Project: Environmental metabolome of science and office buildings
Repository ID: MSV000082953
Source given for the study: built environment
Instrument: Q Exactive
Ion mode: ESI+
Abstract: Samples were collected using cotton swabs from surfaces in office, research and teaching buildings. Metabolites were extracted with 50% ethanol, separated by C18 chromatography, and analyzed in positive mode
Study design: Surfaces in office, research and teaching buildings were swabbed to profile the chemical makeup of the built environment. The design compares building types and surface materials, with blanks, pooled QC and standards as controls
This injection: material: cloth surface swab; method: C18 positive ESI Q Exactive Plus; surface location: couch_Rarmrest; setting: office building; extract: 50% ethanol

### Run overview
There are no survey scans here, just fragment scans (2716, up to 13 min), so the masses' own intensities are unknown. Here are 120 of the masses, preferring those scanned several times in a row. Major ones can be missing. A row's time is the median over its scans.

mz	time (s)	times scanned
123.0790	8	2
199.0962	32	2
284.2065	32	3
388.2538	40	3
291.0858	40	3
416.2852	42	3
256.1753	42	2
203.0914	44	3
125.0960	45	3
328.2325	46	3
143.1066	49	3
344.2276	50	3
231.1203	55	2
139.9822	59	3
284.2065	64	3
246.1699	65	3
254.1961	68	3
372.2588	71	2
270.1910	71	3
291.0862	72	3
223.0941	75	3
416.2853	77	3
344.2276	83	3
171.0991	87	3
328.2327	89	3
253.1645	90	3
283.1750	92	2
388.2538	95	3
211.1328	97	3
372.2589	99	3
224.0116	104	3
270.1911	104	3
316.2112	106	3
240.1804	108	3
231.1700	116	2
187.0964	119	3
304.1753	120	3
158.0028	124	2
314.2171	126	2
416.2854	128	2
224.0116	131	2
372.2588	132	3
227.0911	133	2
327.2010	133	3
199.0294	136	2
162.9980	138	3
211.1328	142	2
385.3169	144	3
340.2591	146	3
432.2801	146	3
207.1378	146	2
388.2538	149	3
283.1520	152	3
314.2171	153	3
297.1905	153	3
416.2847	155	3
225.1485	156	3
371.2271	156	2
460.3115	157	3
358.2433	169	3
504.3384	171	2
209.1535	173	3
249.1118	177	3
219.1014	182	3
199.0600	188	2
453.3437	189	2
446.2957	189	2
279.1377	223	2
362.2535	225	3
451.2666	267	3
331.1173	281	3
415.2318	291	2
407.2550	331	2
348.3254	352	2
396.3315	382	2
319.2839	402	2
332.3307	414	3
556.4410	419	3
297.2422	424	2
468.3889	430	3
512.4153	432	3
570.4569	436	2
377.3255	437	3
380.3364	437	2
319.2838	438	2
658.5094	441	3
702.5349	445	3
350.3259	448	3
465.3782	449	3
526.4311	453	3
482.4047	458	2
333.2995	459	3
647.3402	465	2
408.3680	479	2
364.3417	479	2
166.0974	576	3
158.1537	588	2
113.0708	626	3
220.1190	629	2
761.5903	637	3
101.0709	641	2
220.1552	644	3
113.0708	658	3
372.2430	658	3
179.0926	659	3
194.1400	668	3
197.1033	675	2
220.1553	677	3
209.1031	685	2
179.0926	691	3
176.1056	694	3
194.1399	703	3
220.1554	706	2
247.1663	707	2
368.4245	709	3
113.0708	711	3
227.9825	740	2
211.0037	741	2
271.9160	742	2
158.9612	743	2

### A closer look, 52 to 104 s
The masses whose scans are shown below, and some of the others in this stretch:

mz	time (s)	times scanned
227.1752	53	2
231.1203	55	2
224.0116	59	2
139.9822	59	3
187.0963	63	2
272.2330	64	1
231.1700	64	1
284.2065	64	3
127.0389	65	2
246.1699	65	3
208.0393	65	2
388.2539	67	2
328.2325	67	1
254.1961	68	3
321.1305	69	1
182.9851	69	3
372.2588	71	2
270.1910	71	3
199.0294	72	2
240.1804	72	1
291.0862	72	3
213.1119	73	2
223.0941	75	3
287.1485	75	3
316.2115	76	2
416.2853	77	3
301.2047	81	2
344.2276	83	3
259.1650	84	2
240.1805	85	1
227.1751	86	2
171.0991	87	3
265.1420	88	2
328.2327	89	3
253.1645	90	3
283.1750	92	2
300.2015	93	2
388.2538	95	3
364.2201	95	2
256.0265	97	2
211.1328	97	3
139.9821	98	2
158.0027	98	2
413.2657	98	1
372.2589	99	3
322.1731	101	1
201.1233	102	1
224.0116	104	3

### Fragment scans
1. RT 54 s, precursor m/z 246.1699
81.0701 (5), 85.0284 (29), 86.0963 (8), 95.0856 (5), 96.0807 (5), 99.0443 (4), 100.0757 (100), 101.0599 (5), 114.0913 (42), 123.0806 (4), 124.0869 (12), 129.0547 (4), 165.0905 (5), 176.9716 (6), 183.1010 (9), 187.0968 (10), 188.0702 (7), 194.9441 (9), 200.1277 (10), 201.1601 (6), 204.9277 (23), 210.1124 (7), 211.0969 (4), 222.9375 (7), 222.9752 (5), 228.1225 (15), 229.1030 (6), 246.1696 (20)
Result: Ion formula C12H24NO4+; adduct and structure open. (p = 0.91).
Peaks: 246.1696 = C12H24NO4+ precursor; 200.1277 = C10H18NO3+; 187.0968 = C9H15O4+; 183.1010 = C10H15O3+; 165.0905 = C10H13O2+; 129.0547 = C6H9O3+; 114.0913 = C6H12NO+; 101.0599 = C5H9O2+; 100.0757 = C5H10NO+; 96.0807 = C6H10N+; 95.0856 = C7H11+; 86.0963 = C5H12N+; 85.0284 = C4H5O2+; 81.0701 = C6H9+

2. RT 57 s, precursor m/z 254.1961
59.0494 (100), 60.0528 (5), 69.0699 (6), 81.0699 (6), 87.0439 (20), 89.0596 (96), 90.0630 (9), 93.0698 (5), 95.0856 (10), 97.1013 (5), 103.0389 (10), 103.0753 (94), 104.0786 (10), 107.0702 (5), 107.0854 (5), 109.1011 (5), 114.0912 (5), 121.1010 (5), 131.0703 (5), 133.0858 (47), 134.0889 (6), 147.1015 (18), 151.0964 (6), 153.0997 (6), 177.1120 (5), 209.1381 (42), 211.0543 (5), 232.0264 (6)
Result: Best ion formula, uncertain: C11H28NO5+. A better scan would help confirm this. (p = 0.74).
Peaks: 209.1381 = C9H21O5+; 177.1120 = C8H17O4+; 151.0964 = C6H15O4+; 133.0858 = C6H13O3+; 131.0703 = C6H11O3+; 121.1010 = C9H13+; 109.1011 = C8H13+; 107.0854 = C8H11+; 107.0702 = C4H11O3+; 103.0753 = C5H11O2+; 103.0389 = C4H7O3+; 97.1013 = C7H13+; 95.0856 = C7H11+; 93.0698 = C7H9+; 89.0596 = C4H9O2+; 87.0439 = C4H7O2+; 81.0699 = C6H9+; 69.0699 = C5H9+; 59.0494 = C3H7O+

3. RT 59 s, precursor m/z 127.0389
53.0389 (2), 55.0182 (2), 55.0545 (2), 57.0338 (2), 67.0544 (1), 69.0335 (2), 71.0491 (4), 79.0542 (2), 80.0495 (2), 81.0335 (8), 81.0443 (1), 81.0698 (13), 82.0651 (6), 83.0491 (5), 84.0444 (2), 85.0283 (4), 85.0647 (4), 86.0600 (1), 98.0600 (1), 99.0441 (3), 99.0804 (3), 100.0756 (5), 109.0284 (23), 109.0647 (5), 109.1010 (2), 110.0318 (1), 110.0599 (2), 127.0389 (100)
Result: Ion formula C6H7O3+; adduct and structure open. (p = 1.00).
Peaks: 127.0389 = C6H7O3+ precursor; 109.0284 = C6H5O2+; 99.0441 = C5H7O2+; 85.0283 = C4H5O2+; 83.0491 = C5H7O+; 81.0335 = C5H5O+; 71.0491 = C4H7O+; 69.0335 = C4H5O+; 57.0338 = C3H5O+; 55.0545 = C4H7+; 55.0182 = C3H3O+; 53.0389 = C4H5+

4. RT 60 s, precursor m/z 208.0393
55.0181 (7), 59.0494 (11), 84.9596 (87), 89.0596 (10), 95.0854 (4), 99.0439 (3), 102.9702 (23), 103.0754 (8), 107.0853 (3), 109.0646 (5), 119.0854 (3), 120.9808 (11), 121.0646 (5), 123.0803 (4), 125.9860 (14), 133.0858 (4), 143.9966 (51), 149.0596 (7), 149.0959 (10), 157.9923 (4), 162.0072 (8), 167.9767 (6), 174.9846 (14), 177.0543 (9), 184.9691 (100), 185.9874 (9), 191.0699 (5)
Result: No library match. Formula: undetermined. Fragments with one fitting formula: 89.0596 C4H9O2+, 59.0494 C3H7O+, 55.0181 C3H3O+.

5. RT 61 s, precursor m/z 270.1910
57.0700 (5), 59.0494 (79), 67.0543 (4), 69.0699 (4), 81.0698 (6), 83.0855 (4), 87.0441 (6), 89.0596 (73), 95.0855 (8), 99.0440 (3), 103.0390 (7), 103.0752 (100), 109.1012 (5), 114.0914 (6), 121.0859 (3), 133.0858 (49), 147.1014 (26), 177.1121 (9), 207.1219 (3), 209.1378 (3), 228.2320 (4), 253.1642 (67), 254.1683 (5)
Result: [M+NH4]+ of C11H24O6, probably 2,5,8,11,14-Pentaoxahexadecan-16-ol, COCCOCCOCCOCCOCCO. (p = 0.87). Class: Organooxygen compounds.
Structure candidates for C11H24O6 [M+NH4]+, most likely first: 2,5,8,11,14-Pentaoxahexadecan-16-ol, COCCOCCOCCOCCOCCO (87%); not listed (13%)
Peaks: 253.1642 = C11H25O6+; 177.1121 = C8H17O4+; 147.1014 = C7H15O3+; 133.0858 = C6H13O3+; 109.1012 = C8H13+; 103.0752 = C5H11O2+; 103.0390 = C4H7O3+; 95.0855 = C7H11+; 89.0596 = C4H9O2+; 87.0441 = C4H7O2+; 81.0698 = C6H9+; 69.0699 = C5H9+; 59.0494 = C3H7O+; 57.0700 = C4H9+

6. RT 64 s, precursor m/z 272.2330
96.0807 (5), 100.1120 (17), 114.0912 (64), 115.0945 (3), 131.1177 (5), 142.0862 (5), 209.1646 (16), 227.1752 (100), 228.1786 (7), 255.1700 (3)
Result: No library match. Formula candidates: C14H30N3O2+, score 0.42. Neutral losses: C2H7N to 227.1752. Fragments with one fitting formula: 114.0912 C6H12NO+, 100.1120 C6H14N+.

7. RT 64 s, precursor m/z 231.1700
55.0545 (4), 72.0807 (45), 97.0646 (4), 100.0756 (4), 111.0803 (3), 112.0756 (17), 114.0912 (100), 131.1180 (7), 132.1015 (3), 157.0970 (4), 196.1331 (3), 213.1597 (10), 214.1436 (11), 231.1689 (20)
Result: Ion formula C11H23N2O3+; adduct and structure open. (p = 0.99).
Peaks: 231.1689 = C11H23N2O3+ precursor; 214.1436 = C11H20NO3+; 213.1597 = C11H21N2O2+; 157.0970 = C7H13N2O2+; 131.1180 = C6H15N2O+; 114.0912 = C6H12NO+; 112.0756 = C6H10NO+; 100.0756 = C5H10NO+; 72.0807 = C4H10N+; 55.0545 = C4H7+

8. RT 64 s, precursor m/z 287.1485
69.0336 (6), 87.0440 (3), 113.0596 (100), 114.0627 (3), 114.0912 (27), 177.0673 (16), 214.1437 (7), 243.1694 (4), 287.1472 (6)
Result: [M+H]+ of C14H22O6; best candidate, uncertain: C=C(C)C(=O)OCCOCCOCCOC(=O)C(=C)C. (p = 0.53).
Structure candidates for C14H22O6 [M+H]+, most likely first: C=C(C)C(=O)OCCOCCOCCOC(=O)C(=C)C (53%); not listed (47%)
Peaks: 287.1472 = C14H23O6+ precursor; 113.0596 = C6H9O2+; 69.0336 = C4H5O+

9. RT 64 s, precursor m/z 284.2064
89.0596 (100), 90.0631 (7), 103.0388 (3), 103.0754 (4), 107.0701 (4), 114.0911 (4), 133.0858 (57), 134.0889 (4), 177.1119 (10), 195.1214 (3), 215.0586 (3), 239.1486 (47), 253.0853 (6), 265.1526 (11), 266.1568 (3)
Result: [M+NH4]+ of C12H26O6; best candidate, uncertain: 3,6,9,12,15-Pentaoxaheptadecan-1-ol, CCOCCOCCOCCOCCOCCO. (p = 0.53). Class: Organooxygen compounds.
Structure candidates for C12H26O6 [M+NH4]+, most likely first: 3,6,9,12,15-Pentaoxaheptadecan-1-ol, CCOCCOCCOCCOCCOCCO (53%); not listed (47%)
Peaks: 239.1486 = C10H23O6+; 133.0858 = C6H13O3+; 107.0701 = C4H11O3+; 89.0596 = C4H9O2+

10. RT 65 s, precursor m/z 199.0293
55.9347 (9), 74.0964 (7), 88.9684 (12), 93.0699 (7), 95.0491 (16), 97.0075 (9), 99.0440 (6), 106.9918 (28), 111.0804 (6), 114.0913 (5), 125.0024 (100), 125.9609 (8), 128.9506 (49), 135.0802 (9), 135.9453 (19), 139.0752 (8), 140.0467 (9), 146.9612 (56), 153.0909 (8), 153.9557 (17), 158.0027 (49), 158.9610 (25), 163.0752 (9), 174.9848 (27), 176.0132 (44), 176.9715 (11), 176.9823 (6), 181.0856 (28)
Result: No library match. Formula: undetermined.

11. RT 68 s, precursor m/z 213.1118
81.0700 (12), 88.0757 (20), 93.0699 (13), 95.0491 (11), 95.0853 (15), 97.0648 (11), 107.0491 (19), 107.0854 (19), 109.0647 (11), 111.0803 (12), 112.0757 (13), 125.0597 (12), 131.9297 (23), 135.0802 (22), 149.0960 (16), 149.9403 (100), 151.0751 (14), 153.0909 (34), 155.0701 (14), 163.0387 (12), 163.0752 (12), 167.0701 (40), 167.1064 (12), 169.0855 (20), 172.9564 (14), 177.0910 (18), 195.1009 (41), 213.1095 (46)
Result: Likely formula C11H16O4 ([M+H]+, ion C11H17O4+). (p = 0.80).
Peaks: 213.1095 = C11H17O4+ precursor; 195.1009 = C11H15O3+; 177.0910 = C11H13O2+; 169.0855 = C9H13O3+; 167.1064 = C10H15O2+; 167.0701 = C9H11O3+; 163.0752 = C10H11O2+; 155.0701 = C8H11O3+; 153.0909 = C9H13O2+; 151.0751 = C9H11O2+; 149.0960 = C10H13O+; 135.0802 = C9H11O+; 125.0597 = C7H9O2+; 111.0803 = C7H11O+; 109.0647 = C7H9O+; 107.0854 = C8H11+; 107.0491 = C7H7O+; 97.0648 = C6H9O+; 95.0853 = C7H11+; 95.0491 = C6H7O+; 93.0699 = C7H9+; 81.0700 = C6H9+

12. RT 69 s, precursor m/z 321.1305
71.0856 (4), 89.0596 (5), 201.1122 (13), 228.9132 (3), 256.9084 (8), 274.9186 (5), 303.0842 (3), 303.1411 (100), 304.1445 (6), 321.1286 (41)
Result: Best ion formula, uncertain: C12H26KO7+. This ion alone may not settle the call.

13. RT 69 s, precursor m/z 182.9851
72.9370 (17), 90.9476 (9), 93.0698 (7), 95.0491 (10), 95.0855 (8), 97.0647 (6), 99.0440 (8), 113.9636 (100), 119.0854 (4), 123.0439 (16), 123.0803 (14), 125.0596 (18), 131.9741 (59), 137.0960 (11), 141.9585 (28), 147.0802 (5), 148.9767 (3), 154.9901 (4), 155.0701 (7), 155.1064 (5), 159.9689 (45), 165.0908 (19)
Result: Probably not a sample metabolite as such: iron adduct ion, FeC5H7N2O2+. A better scan would help confirm this. (p = 0.92)

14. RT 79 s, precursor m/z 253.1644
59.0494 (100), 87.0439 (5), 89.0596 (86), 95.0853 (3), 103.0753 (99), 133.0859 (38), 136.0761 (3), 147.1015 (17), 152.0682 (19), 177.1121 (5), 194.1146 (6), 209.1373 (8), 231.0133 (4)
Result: Formula C11H24O6, ion [M+H]+. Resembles 2,5,8,11,14-Pentaoxahexadecan-16-ol (O(CCO)CCOCCOCCOCCOC) but not peak for peak; possibly an isomer.
Peaks: 177.1121 = C8H17O4+; 147.1015 = C7H15O3+; 133.0859 = C6H13O3+; 103.0753 = C5H11O2+; 89.0596 = C4H9O2+; 87.0439 = C4H7O2+; 59.0494 = C3H7O+

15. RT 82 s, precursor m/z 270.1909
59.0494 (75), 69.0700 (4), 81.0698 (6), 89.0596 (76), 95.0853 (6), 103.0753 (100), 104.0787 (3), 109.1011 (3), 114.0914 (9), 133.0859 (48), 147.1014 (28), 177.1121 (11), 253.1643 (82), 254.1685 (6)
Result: [M+NH4]+ of C11H24O6, probably 2,5,8,11,14-Pentaoxahexadecan-16-ol, COCCOCCOCCOCCOCCO. (p = 0.87).
Structure candidates for C11H24O6 [M+NH4]+, most likely first: 2,5,8,11,14-Pentaoxahexadecan-16-ol, COCCOCCOCCOCCOCCO (87%); not listed (13%)
Peaks: 253.1643 = C11H25O6+; 177.1121 = C8H17O4+; 147.1014 = C7H15O3+; 133.0859 = C6H13O3+; 103.0753 = C5H11O2+; 95.0853 = C7H11+; 89.0596 = C4H9O2+; 81.0698 = C6H9+; 59.0494 = C3H7O+

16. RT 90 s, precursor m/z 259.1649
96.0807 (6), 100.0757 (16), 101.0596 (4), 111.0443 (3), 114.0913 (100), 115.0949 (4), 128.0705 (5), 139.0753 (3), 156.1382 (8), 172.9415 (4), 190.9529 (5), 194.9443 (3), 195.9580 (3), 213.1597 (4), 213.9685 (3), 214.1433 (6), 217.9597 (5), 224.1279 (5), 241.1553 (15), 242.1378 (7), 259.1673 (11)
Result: Ion formula C12H23N2O4+; adduct and structure open. (p = 0.99).
Peaks: 259.1673 = C12H23N2O4+ precursor; 242.1378 = C12H20NO4+; 241.1553 = C12H21N2O3+; 224.1279 = C12H18NO3+; 214.1433 = C11H20NO3+; 156.1382 = C9H18NO+; 128.0705 = C6H10NO2+; 114.0913 = C6H12NO+; 101.0596 = C5H9O2+; 100.0757 = C5H10NO+; 96.0807 = C6H10N+

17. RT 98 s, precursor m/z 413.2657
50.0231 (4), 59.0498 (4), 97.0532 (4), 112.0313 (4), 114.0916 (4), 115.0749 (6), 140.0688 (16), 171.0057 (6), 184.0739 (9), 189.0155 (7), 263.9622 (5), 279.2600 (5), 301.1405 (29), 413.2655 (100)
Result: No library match. Formula: undetermined. Fragments with one fitting formula: 115.0749 C6H11O2+, 114.0916 C6H12NO+.

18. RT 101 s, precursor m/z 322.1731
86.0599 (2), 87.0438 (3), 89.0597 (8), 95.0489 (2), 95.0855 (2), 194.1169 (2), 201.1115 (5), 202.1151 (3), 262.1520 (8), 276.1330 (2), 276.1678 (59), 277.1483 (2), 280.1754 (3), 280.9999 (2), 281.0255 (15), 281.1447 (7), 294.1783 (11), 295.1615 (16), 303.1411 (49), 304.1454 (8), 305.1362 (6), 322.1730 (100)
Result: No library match. Formula: undetermined. Neutral losses: HCN to 295.1615, CO to 294.1783, CH2O2 to 276.1678, C2H4O2 to 262.1520. Fragments with one fitting formula: 89.0597 C4H9O2+.

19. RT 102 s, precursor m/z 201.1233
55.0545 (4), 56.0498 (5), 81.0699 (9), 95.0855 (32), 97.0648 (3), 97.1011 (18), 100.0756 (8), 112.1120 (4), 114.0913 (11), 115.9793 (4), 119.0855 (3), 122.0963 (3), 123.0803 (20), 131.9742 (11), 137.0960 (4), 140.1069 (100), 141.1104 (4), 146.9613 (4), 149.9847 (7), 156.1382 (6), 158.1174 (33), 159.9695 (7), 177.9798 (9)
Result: Ion formula C9H17N2O3+; adduct and structure open. (p = 1.00).
Peaks: 158.1174 = C8H16NO2+; 140.1069 = C8H14NO+; 123.0803 = C8H11O+; 114.0913 = C6H12NO+; 112.1120 = C7H14N+; 100.0756 = C5H10NO+; 97.1011 = C7H13+; 95.0855 = C7H11+; 81.0699 = C6H9+; 56.0498 = C3H6N+; 55.0545 = C4H7+

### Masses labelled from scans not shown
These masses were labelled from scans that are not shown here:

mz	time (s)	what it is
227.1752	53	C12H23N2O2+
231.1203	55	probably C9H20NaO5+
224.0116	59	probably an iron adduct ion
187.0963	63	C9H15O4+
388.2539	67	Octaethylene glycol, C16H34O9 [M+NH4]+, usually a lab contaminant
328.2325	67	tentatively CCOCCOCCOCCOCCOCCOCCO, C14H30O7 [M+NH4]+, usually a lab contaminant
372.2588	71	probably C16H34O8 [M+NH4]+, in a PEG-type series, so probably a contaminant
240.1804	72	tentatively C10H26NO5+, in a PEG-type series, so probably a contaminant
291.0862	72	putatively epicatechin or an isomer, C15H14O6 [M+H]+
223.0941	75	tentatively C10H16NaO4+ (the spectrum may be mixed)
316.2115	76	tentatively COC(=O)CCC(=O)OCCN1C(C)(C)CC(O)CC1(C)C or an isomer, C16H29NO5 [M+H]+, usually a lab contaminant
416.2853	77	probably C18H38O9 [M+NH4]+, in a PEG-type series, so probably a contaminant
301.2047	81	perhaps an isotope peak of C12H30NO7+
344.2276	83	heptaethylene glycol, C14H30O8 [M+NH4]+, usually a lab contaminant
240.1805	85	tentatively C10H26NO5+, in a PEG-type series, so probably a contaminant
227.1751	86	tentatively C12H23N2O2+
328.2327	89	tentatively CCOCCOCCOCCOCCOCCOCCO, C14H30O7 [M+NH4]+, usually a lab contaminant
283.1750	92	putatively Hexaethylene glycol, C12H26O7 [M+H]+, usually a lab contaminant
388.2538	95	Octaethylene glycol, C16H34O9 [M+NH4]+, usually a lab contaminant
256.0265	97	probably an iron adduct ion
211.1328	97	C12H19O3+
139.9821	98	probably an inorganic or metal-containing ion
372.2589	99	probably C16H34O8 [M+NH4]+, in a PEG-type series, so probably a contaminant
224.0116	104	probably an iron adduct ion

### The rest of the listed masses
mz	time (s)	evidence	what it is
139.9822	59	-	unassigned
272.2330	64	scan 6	unassigned
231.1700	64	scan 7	C11H23N2O3+
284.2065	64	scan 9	tentatively 3,6,9,12,15-Pentaoxaheptadecan-1-ol, C12H26O6 [M+NH4]+, usually a lab contaminant
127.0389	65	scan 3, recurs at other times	C6H7O3+ (perhaps background, or a peak's tail)
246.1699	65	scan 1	C12H24NO4+
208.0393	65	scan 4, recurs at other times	unassigned (perhaps background, or a peak's tail)
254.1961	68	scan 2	tentatively C11H28NO5+
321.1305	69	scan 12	tentatively C12H26KO7+
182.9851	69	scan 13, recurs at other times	probably an iron adduct ion (perhaps background, or a peak's tail)
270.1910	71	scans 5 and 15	likely 2,5,8,11,14-Pentaoxahexadecan-16-ol, C11H24O6 [M+NH4]+, usually a lab contaminant
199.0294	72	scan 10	unassigned
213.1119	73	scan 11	probably C11H16O4 [M+H]+
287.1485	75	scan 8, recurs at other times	tentatively C=C(C)C(=O)OCCOCCOCCOC(=O)C(=C)C, C14H22O6 [M+H]+, usually a lab contaminant (perhaps background, or a peak's tail)
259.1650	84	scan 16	C12H23N2O4+
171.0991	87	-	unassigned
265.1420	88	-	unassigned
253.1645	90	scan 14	tentatively 2,5,8,11,14-Pentaoxahexadecan-16-ol or an isomer, C11H24O6 [M+H]+, usually a lab contaminant
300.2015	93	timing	probably [M+NH4]+ of the molecule that gives 283.1750 (putatively Hexaethylene glycol), usually a lab contaminant
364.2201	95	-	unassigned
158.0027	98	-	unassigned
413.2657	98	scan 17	unassigned
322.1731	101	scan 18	unassigned
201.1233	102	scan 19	C9H17N2O3+

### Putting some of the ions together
- At 92 s, 2 masses probably come from one molecule, putatively Hexaethylene glycol (C12H26O7), usually a lab contaminant: 283.1750 [M+H]+ and 300.2015 [M+NH4]+.